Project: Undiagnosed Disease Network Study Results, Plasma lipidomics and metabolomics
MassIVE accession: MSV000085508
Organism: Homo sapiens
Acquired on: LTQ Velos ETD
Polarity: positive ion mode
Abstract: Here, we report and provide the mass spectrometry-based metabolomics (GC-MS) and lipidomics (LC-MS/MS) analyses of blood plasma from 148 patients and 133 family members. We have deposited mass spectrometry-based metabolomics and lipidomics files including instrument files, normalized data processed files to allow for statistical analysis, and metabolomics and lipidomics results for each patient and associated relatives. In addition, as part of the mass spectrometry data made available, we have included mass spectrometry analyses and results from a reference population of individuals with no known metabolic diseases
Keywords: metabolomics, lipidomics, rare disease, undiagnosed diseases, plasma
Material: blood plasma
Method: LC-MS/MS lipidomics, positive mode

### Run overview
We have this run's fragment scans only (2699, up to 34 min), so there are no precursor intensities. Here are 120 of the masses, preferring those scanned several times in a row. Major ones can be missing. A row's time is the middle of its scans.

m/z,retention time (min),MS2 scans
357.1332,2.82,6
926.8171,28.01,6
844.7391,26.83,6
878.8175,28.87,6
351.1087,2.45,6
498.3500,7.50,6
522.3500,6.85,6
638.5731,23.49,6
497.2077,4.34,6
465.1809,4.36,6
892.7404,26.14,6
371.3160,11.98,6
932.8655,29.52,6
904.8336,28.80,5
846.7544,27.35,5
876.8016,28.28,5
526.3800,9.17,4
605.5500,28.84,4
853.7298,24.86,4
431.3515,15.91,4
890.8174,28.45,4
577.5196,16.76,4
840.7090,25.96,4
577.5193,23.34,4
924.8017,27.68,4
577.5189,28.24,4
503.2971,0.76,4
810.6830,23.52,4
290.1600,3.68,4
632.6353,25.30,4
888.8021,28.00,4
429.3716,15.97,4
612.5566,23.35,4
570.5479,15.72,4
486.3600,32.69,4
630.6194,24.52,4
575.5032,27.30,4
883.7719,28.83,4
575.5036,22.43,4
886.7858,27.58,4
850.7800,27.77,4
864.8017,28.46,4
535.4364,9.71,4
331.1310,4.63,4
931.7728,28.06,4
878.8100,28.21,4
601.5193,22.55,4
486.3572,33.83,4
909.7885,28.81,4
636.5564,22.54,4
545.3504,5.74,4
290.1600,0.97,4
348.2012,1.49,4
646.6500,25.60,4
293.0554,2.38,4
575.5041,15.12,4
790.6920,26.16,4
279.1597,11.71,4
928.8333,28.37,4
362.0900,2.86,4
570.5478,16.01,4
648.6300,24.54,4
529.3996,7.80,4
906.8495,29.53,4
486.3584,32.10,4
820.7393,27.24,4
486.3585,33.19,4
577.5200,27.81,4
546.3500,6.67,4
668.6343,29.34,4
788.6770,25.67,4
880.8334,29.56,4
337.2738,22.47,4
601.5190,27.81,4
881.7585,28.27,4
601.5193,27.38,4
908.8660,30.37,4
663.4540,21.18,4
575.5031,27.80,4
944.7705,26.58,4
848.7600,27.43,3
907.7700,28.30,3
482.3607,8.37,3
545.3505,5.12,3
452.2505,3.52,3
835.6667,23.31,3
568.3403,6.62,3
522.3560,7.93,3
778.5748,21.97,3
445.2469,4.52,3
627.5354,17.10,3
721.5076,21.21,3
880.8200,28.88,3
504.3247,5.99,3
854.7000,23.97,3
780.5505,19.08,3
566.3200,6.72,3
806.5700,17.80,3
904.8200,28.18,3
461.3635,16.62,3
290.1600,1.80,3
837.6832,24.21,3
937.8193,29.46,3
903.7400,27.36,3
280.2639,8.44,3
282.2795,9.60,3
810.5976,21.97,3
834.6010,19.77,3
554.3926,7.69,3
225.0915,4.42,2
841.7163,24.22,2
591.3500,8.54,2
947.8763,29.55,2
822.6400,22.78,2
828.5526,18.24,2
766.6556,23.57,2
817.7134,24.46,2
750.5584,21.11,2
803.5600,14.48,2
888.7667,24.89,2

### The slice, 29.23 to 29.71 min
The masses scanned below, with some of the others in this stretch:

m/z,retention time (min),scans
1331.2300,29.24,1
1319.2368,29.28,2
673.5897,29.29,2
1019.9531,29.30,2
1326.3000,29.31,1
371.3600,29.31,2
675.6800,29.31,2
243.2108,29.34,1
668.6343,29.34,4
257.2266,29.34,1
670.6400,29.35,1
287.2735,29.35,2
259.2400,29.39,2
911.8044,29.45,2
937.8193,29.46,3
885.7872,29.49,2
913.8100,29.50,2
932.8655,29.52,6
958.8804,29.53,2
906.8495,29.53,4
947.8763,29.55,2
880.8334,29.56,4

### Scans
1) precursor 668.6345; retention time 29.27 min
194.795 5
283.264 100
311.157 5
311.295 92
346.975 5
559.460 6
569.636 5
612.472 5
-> Ion formula probably C45H82NO2+.

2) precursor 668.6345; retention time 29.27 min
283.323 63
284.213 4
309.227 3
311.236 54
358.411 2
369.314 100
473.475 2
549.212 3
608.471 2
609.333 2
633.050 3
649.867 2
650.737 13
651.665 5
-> Composition C45H82NO2+; not identified further. This scan alone may not settle the call.

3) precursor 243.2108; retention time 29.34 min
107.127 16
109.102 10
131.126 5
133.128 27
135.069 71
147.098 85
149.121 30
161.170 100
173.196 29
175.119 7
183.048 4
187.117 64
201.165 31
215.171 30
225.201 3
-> Neutral losses: C3H6 to 201.165. Composition C18H27+; not identified further. This scan alone may not settle the call. Much of the strong signal is not assigned to this ion.

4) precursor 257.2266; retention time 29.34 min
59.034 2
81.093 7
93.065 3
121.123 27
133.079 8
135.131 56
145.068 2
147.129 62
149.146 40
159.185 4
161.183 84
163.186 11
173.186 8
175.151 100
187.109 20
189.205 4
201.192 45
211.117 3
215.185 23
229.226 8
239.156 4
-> Composition C19H29+; not identified further. This scan alone may not settle the call. Much of the strong signal is not assigned to this ion.

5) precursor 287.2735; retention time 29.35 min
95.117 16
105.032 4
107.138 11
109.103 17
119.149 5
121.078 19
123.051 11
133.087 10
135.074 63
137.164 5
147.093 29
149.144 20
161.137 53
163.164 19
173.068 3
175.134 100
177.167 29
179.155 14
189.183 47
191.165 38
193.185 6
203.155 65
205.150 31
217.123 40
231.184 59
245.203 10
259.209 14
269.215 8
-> Composition C21H35+; not identified further. This scan alone may not settle the call. Much of the strong signal is not assigned to this ion.

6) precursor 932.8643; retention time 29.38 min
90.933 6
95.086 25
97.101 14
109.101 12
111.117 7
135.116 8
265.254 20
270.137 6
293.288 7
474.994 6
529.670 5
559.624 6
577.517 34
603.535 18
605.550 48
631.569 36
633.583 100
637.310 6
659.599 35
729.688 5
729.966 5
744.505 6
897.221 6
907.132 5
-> triacylglycerol; TG 56:2; C59H110O6; [M+NH4]+.

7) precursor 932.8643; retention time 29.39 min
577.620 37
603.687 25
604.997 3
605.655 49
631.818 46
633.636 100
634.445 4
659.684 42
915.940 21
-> Ion formula probably C59H114NO6+. This scan alone may not settle the call.

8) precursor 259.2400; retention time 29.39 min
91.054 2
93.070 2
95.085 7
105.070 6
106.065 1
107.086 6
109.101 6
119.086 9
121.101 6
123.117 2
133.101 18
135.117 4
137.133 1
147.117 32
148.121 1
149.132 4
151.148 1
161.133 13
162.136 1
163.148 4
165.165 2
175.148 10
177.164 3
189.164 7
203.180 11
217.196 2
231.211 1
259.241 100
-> Low-mass fragments fit 123.117 C9H15+, 109.101 C8H13+, 95.085 C7H11+, 93.070 C7H9+, 91.054 C7H7+. No formula scored well. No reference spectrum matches.

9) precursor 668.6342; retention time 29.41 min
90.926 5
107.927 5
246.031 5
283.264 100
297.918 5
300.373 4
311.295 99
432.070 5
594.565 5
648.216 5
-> Tentatively the lipid CE 18:1 (C45H78O2, [M+NH4]+).

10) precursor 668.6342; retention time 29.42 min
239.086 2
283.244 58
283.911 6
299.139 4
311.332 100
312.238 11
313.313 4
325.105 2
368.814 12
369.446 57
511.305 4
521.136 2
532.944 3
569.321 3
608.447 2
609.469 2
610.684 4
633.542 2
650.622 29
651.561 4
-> Neutral losses: H2O to 650.622. Ion formula probably C45H82NO2+.

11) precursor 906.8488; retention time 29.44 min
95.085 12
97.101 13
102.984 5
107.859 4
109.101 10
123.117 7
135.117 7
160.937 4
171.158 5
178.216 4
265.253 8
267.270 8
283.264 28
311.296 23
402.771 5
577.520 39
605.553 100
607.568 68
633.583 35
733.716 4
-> Fragments: 607.568 C39H75O4+, 605.553 C39H73O4+, 577.520 C37H69O4+. Level 3: TG 54:1 | C57H108O6 | [M+NH4]+.

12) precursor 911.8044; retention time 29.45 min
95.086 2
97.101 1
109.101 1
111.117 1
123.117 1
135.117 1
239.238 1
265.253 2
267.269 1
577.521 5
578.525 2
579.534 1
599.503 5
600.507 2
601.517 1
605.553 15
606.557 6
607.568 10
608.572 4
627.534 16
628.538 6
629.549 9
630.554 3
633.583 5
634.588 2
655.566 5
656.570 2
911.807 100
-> Comes out with scan 11, and the two masses fit one molecule, C57H108O6, as [M+NH4]+ there and [M+Na]+ here. The ion is then C57H108NaO6+.

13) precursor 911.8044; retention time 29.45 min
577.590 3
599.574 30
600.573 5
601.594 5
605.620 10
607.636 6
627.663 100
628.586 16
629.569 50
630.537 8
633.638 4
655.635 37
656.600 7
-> Elutes with scan 11, and together they fit one molecule, C57H108O6, as [M+NH4]+ there and [M+Na]+ here. So this ion is probably C57H108NaO6+.

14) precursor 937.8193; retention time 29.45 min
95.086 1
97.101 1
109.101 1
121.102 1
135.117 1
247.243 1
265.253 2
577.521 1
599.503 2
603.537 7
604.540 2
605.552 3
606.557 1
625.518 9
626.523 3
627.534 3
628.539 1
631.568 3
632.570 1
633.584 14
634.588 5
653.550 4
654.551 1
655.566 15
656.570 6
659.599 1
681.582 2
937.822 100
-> Elutes with scan 6, and together they fit one molecule, C59H110O6, as [M+NH4]+ there and [M+Na]+ here. The ion is then C59H110NaO6+.

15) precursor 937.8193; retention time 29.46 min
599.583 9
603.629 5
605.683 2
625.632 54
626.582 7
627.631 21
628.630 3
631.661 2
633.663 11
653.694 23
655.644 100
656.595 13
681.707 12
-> Appears at about the same time as scan 6, and the two masses fit one molecule, C59H110O6, as [M+NH4]+ there and [M+Na]+ here. That would make the ion C59H110NaO6+.

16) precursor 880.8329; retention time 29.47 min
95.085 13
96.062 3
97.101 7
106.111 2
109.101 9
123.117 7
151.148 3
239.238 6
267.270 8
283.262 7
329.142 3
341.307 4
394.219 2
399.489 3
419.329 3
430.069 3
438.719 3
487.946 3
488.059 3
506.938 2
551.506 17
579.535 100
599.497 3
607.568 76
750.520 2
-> Lipid: TG 52:0 (C55H106O6, [M+NH4]+). Only the total of carbons and double bonds is known.

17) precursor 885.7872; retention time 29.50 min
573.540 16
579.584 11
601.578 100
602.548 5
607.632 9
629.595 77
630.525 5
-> Appears at about the same time as scan 16, and together they fit one molecule, C55H106O6, as [M+NH4]+ there and [M+Na]+ here. So this ion is probably C55H106NaO6+.

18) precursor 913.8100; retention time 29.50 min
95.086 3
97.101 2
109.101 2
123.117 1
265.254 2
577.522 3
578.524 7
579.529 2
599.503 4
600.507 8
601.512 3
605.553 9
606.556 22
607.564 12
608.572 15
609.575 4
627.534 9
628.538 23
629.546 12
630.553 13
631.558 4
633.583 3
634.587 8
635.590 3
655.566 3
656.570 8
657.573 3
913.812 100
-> Ion formula probably C57H108NaO6+. What was isolated is the M+2 isotope of that ion.

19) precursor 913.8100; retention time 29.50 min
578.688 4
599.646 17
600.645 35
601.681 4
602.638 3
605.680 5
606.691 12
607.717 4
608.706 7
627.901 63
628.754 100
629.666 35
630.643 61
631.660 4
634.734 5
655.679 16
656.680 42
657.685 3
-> Ion formula probably C57H108NaO6+. What was isolated is the M+2 isotope of that ion.

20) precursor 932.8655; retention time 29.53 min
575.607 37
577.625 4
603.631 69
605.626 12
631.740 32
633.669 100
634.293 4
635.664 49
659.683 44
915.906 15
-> Ion formula probably C59H114NO6+. This scan alone may not settle the call.

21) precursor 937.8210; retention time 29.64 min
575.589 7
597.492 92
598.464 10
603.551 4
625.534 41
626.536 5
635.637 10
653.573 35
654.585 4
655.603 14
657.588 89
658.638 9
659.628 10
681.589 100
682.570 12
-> This mass peaks at the same time as that of scan 6, and the two masses fit one molecule, C59H110O6, as [M+NH4]+ there and [M+Na]+ here. That would make the ion C59H110NaO6+.

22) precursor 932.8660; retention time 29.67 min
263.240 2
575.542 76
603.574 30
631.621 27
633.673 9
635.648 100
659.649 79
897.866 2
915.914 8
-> Ion formula probably C59H114NO6+. This scan alone may not settle the call.

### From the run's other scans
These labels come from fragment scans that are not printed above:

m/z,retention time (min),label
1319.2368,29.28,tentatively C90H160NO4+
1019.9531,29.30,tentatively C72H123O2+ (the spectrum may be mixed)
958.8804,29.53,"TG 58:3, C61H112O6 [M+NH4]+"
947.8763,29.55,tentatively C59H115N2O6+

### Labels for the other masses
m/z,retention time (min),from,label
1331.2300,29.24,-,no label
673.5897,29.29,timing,probably [M+Na]+ of the molecule that gives 668.6343 (tentatively CE 18:1)
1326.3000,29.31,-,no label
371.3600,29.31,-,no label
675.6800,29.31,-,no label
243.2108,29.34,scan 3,probably C18H27+ (the spectrum may be mixed)
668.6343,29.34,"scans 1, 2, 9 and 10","tentatively CE 18:1, C45H78O2 [M+NH4]+"
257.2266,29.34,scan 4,probably C19H29+ (the spectrum may be mixed)
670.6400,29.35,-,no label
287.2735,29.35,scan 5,probably C21H35+ (the spectrum may be mixed)
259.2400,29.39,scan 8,no label
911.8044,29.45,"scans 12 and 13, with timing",probably [M+Na]+ of the molecule that gives 906.8495 (TG 54:1)
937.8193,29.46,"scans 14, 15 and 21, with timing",probably [M+Na]+ of the molecule that gives 932.8655 (TG 56:2)
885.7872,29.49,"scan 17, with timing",probably [M+Na]+ of the molecule that gives 880.8334 (TG 52:0)
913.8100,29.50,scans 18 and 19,perhaps an isotope peak of C57H108NaO6+
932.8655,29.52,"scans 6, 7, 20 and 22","TG 56:2, C59H110O6 [M+NH4]+"
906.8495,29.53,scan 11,"TG 54:1, C57H108O6 [M+NH4]+"
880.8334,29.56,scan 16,"TG 52:0, C55H106O6 [M+NH4]+"

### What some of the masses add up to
- At 29.34 min, 2 masses probably come from one molecule, tentatively CE 18:1 (C45H78O2): 668.6343 [M+NH4]+ and 673.5897 [M+Na]+.
- At 29.52 min, 2 masses probably come from one molecule, TG 56:2 (C59H110O6): 932.8655 [M+NH4]+ and 937.8193 [M+Na]+.
- At 29.53 min, 2 masses probably come from one molecule, TG 54:1 (C57H108O6): 906.8495 [M+NH4]+ and 911.8044 [M+Na]+.
- At 29.56 min, 2 masses probably come from one molecule, TG 52:0 (C55H106O6): 880.8334 [M+NH4]+ and 885.7872 [M+Na]+.